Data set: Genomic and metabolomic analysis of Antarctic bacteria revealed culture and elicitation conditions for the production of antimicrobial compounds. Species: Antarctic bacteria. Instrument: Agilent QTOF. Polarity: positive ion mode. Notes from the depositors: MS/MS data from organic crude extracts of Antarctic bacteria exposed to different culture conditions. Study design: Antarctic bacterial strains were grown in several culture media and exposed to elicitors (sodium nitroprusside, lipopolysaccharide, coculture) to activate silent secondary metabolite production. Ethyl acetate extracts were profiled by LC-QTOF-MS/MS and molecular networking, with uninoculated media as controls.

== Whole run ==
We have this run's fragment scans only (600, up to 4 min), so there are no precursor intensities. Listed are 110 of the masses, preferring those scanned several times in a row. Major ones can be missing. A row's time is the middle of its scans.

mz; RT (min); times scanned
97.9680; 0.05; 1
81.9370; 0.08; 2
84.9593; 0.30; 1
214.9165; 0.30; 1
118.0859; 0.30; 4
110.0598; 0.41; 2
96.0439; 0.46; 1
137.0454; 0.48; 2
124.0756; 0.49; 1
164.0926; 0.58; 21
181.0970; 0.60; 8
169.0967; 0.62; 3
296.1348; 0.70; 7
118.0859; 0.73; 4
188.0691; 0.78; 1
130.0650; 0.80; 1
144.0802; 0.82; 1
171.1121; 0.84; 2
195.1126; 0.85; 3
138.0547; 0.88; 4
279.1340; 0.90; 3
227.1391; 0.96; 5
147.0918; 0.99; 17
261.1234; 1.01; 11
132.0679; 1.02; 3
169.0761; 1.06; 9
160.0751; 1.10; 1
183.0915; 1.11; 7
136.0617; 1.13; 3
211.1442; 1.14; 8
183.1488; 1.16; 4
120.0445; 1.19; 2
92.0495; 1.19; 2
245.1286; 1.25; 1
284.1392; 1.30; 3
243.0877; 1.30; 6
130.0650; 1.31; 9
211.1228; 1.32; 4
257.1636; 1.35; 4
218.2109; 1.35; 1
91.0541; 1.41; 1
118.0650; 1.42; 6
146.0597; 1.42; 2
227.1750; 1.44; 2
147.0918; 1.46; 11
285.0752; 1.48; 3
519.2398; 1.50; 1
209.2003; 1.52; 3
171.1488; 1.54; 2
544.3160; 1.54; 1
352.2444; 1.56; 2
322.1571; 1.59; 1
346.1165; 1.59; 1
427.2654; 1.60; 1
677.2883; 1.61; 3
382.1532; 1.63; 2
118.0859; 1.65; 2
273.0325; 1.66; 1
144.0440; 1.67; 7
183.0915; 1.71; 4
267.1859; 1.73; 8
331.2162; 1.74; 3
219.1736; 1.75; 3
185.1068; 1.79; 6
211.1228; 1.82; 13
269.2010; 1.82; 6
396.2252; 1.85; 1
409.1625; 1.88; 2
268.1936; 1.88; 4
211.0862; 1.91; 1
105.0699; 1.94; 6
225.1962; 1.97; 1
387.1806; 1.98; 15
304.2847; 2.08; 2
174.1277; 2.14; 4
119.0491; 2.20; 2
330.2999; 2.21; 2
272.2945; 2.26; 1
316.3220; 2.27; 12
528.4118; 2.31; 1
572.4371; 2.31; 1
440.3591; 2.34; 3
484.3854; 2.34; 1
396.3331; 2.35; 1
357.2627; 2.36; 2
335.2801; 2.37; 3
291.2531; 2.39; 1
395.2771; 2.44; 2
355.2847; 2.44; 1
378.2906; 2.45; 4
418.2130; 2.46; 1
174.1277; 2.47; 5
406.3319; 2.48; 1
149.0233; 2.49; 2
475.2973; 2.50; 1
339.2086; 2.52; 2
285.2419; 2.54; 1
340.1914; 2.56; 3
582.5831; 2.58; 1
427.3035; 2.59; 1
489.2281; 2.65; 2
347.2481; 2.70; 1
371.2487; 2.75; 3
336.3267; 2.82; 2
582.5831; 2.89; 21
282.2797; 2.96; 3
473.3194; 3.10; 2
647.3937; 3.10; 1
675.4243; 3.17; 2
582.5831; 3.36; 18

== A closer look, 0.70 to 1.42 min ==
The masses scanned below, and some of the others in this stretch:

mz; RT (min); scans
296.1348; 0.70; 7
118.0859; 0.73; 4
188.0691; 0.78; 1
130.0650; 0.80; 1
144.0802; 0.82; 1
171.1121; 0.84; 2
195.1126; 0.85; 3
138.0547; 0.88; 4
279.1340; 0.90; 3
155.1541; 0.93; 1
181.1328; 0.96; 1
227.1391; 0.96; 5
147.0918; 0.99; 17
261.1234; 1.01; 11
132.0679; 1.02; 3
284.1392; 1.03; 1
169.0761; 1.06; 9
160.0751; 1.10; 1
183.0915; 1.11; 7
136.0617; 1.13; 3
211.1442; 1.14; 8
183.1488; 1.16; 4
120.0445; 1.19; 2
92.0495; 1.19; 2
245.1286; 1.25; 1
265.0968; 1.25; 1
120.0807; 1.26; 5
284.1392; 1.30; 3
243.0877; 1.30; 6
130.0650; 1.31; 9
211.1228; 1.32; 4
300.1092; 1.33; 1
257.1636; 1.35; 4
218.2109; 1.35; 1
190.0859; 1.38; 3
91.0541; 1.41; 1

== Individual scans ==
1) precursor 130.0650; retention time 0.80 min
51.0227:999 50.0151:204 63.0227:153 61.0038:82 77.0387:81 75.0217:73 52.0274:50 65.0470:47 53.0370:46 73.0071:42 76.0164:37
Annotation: Level 3: C9H7N | [M+H]+ | Quinoline or isomer | c1ccc2ncccc2c1. Class: Organoheterocyclic compounds / Quinolines and derivatives.
Peak assignments: 77.0387: C6H5+ (loss of C3H3N); 63.0227: C5H3+ (loss of C4H5N); 51.0227: C4H3+ (loss of C5H5N)

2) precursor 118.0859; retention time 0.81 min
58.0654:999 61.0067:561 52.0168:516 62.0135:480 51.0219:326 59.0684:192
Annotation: Ion formula C5H12NO2+; adduct and structure open. (p = 1.00).
Peak assignments: 58.0654: C3H8N+ (loss of C2H4O2); 52.0168: C3H2N+; 51.0219: C4H3+

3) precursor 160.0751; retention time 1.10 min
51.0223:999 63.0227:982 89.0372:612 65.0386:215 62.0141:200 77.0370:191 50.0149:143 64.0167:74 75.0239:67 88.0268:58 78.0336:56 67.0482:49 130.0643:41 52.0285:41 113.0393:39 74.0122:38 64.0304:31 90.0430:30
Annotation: Ion formula C10H10NO+; adduct and structure open. (p = 0.94).
Peak assignments: 130.0643: C9H8N+ (loss of CH2O); 89.0372: C7H5+ (loss of C3H5NO); 78.0336: C5H4N+ (loss of C5H6O); 77.0370: C6H5+ (loss of C4H5NO); 65.0386: C5H5+ (loss of C5H5NO); 64.0167: C4H2N+ (loss of C6H8O); 63.0227: C5H3+ (loss of C5H7NO); 51.0223: C4H3+ (loss of C6H7NO)

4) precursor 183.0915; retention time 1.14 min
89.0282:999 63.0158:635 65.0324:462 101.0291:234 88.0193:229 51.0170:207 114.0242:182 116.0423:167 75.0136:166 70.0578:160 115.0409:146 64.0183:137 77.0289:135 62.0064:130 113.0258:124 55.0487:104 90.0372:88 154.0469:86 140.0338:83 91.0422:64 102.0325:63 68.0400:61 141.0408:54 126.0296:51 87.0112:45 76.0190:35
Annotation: Ion formula probably C12H11N2+. A better scan would help confirm this. Much of the strong signal is not assigned to this ion.

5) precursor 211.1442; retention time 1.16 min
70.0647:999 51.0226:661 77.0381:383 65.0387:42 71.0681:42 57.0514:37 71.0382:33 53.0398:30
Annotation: [M+H]+ of C11H18N2O2; a weak lead is Cyclo(proline-leucine), CC(C)CC1NC(=O)C2CCCN2C1=O or something close to it. (p = 0.51). Class: Carboxylic acids and derivatives.
Peak assignments: 77.0381: C6H5+ (loss of C5H14N2O2); 70.0647: C4H8N+ (loss of C7H11NO2); 65.0387: C5H5+ (loss of C6H14N2O2); 51.0226: C4H3+ (loss of C7H16N2O2)

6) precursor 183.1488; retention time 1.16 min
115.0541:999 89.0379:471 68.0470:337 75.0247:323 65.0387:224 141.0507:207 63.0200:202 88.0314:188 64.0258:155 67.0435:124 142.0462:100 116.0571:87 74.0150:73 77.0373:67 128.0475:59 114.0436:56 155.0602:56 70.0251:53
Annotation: Ion formula probably C10H19N2O+. A better scan would help confirm this. Much of the strong signal is not assigned to this ion.

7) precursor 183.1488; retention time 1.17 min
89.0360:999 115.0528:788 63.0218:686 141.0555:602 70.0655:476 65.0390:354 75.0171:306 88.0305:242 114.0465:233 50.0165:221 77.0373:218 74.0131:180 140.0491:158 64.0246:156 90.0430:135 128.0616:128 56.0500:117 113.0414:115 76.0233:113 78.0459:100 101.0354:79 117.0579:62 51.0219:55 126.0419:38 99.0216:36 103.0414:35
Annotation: Ion formula probably C10H19N2O+. A better scan would help confirm this. Much of the strong signal is not assigned to this ion.

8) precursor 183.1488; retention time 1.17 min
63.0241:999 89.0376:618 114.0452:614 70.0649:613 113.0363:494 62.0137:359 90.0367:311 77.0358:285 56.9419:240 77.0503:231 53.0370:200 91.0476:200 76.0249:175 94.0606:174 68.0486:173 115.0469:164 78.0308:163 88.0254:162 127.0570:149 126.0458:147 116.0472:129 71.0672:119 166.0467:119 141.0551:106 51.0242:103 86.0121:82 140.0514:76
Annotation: Ion formula probably C10H19N2O+. A better scan would help confirm this. Much of the strong signal is not assigned to this ion.

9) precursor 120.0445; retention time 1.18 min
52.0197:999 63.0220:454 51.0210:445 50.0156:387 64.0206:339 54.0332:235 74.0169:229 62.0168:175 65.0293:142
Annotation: Ion formula C7H6NO+; adduct and structure open. A better scan would help confirm this. Much of the strong signal is not assigned to this ion.

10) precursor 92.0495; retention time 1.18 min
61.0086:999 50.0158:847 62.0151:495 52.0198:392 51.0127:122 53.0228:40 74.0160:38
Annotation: Ion formula C6H6N+; adduct and structure open. (p = 0.98)

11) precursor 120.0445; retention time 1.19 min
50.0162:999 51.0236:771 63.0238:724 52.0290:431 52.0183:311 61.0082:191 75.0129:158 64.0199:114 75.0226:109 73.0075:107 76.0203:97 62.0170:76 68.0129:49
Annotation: Ion formula C7H6NO+; adduct and structure open. (p = 0.96).
Peak assignments: 68.0129: C3H2NO+ (loss of C4H4); 63.0238: C5H3+ (loss of C2H3NO); 51.0236: C4H3+ (loss of C3H3NO)

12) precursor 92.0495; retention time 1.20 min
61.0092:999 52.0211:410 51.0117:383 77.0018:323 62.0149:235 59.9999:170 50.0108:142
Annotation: Ion formula C6H6N+; adduct and structure open. A better scan would help confirm this. Much of the strong signal is not assigned to this ion.

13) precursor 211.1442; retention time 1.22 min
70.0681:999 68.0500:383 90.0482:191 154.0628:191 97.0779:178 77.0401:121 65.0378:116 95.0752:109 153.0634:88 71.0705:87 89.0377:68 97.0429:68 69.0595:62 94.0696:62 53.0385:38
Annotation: Ion formula C11H19N2O2+; adduct and structure open. A better scan would help confirm this. Much of the strong signal is not assigned to this ion.

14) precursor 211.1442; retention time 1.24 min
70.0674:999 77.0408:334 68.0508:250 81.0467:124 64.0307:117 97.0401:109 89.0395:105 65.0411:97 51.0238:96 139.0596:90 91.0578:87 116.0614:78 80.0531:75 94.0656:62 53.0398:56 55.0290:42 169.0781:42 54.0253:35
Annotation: Ion formula C11H19N2O2+; adduct and structure open. A better scan would help confirm this. Much of the strong signal is not assigned to this ion.

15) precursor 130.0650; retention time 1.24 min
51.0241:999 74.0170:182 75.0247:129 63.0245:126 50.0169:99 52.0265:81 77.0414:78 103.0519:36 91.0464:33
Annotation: Ion formula C9H8N+; adduct and structure open. A better scan would help confirm this. (p = 0.98).
Peak assignments: 51.0241: C4H3+ (loss of C5H5N)

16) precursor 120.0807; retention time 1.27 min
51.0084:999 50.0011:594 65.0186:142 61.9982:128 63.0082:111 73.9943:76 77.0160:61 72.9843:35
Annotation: Ion formula C8H10N+; adduct and structure open. A better scan would help confirm this. Much of the strong signal is not assigned to this ion.

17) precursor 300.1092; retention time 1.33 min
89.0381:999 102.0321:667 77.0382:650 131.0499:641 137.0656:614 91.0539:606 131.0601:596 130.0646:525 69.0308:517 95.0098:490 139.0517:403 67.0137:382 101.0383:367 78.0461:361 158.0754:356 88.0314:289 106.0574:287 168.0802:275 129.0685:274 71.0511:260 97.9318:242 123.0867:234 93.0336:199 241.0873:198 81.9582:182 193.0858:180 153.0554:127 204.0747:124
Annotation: Fragments with one fitting formula: 101.0383 C8H5+. No confident formula. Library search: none.

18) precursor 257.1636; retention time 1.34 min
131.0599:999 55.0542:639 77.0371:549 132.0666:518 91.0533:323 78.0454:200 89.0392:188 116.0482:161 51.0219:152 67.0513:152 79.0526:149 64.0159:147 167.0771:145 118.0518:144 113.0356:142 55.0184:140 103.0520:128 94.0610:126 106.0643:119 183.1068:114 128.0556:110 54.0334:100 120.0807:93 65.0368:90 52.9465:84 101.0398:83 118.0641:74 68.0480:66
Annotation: Ranked ion formulas (unconfirmed): C16H21N2O+, score 0.79. If right, neutral C16H20N2O, [M+H]+. Under C16H21N2O+: fragment formulas: 131.0599 C8H7N2+, 120.0807 C8H10N+, 118.0641 C8H8N+, 116.0482 C8H6N+, 106.0643 C7H8N+, 101.0398 C8H5+, 91.0533 C7H7+, 89.0392 C7H5+, 79.0526 C6H7+, 77.0371 C6H5+, 68.0480 C4H6N+, 65.0368 C5H5+, 55.0542 C4H7+, 55.0184 C3H3O+, 54.0334 C3H4N+, 51.0219 C4H3+. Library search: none.

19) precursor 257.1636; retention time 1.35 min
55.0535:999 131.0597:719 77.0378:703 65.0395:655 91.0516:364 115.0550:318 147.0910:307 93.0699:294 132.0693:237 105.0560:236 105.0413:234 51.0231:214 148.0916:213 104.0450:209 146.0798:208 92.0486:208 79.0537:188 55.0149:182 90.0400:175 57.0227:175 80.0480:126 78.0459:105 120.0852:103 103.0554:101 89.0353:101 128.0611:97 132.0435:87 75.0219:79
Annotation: Ranked ion formulas (unconfirmed): C16H21N2O+, score 0.76. If right, neutral C16H20N2O, [M+H]+. Under C16H21N2O+: peaks explained: 147.0910 C9H11N2+, 132.0435 C8H6NO+, 131.0597 C8H7N2+, 115.0550 C9H7+, 103.0554 C8H7+, 93.0699 C7H9+, 92.0486 C6H6N+, 80.0480 C5H6N+, 79.0537 C6H7+, 77.0378 C6H5+, 65.0395 C5H5+, 55.0535 C4H7+, 51.0231 C4H3+. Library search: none.

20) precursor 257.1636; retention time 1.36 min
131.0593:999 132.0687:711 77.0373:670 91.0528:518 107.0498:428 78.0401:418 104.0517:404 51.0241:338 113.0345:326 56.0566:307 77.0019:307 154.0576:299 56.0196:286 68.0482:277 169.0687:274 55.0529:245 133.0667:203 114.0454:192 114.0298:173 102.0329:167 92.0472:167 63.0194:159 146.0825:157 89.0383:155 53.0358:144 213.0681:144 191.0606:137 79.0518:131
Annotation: Ranked ion formulas (unconfirmed): C16H21N2O+, score 0.70. If right, neutral C16H20N2O, [M+H]+. Under C16H21N2O+: assigned ions: 131.0593 C8H7N2+, 107.0498 C7H7O+, 102.0329 C7H4N+, 91.0528 C7H7+, 89.0383 C7H5+, 77.0373 C6H5+, 68.0482 C4H6N+, 55.0529 C4H7+, 51.0241 C4H3+. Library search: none.

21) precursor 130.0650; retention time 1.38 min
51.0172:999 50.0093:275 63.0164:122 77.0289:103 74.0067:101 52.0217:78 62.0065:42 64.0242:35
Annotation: Ion formula probably C9H8N+. Much of the strong signal is not assigned to this ion.

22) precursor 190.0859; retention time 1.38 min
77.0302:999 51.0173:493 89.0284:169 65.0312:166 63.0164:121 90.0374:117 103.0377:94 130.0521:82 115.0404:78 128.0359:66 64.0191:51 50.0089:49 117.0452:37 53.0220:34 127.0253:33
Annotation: Ion formula C11H12NO2+; adduct and structure open. A better scan would help confirm this. Much of the strong signal is not assigned to this ion.

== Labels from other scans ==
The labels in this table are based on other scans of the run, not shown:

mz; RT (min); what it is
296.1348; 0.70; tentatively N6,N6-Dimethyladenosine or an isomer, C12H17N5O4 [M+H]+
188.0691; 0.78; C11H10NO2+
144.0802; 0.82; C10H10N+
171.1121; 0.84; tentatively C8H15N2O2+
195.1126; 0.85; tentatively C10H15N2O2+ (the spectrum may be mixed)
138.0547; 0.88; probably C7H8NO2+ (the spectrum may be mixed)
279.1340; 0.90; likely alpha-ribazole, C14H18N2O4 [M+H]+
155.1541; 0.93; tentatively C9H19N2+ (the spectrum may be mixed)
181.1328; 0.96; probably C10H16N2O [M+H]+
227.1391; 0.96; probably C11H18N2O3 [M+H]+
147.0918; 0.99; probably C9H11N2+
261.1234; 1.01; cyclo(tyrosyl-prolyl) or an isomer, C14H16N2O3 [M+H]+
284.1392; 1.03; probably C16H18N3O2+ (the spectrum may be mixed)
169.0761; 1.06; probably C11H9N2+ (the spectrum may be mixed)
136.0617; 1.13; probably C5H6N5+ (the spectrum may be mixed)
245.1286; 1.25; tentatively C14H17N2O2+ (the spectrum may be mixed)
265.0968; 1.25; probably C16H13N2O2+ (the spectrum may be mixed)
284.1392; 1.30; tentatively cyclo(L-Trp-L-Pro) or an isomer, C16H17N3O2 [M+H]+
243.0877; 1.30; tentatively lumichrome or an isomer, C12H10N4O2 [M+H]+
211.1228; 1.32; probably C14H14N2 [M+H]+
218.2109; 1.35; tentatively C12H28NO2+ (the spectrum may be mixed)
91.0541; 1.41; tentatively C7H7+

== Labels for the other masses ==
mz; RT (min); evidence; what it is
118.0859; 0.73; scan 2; C5H12NO2+
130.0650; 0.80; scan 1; tentatively Quinoline or an isomer, C9H7N [M+H]+
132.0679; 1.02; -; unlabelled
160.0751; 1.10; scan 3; C10H10NO+
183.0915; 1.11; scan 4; tentatively C12H11N2+ (the spectrum may be mixed)
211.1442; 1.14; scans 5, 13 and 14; tentatively Cyclo(proline-leucine) or an isomer, C11H18N2O2 [M+H]+
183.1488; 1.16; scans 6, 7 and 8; tentatively C10H19N2O+ (the spectrum may be mixed)
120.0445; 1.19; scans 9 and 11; probably C7H6NO+ (the spectrum may be mixed)
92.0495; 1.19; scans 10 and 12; C6H6N+
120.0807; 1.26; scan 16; probably C8H10N+ (the spectrum may be mixed)
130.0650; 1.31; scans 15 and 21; probably C9H8N+
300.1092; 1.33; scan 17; unlabelled
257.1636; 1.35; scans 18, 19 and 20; unlabelled
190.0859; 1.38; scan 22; probably C11H12NO2+ (the spectrum may be mixed)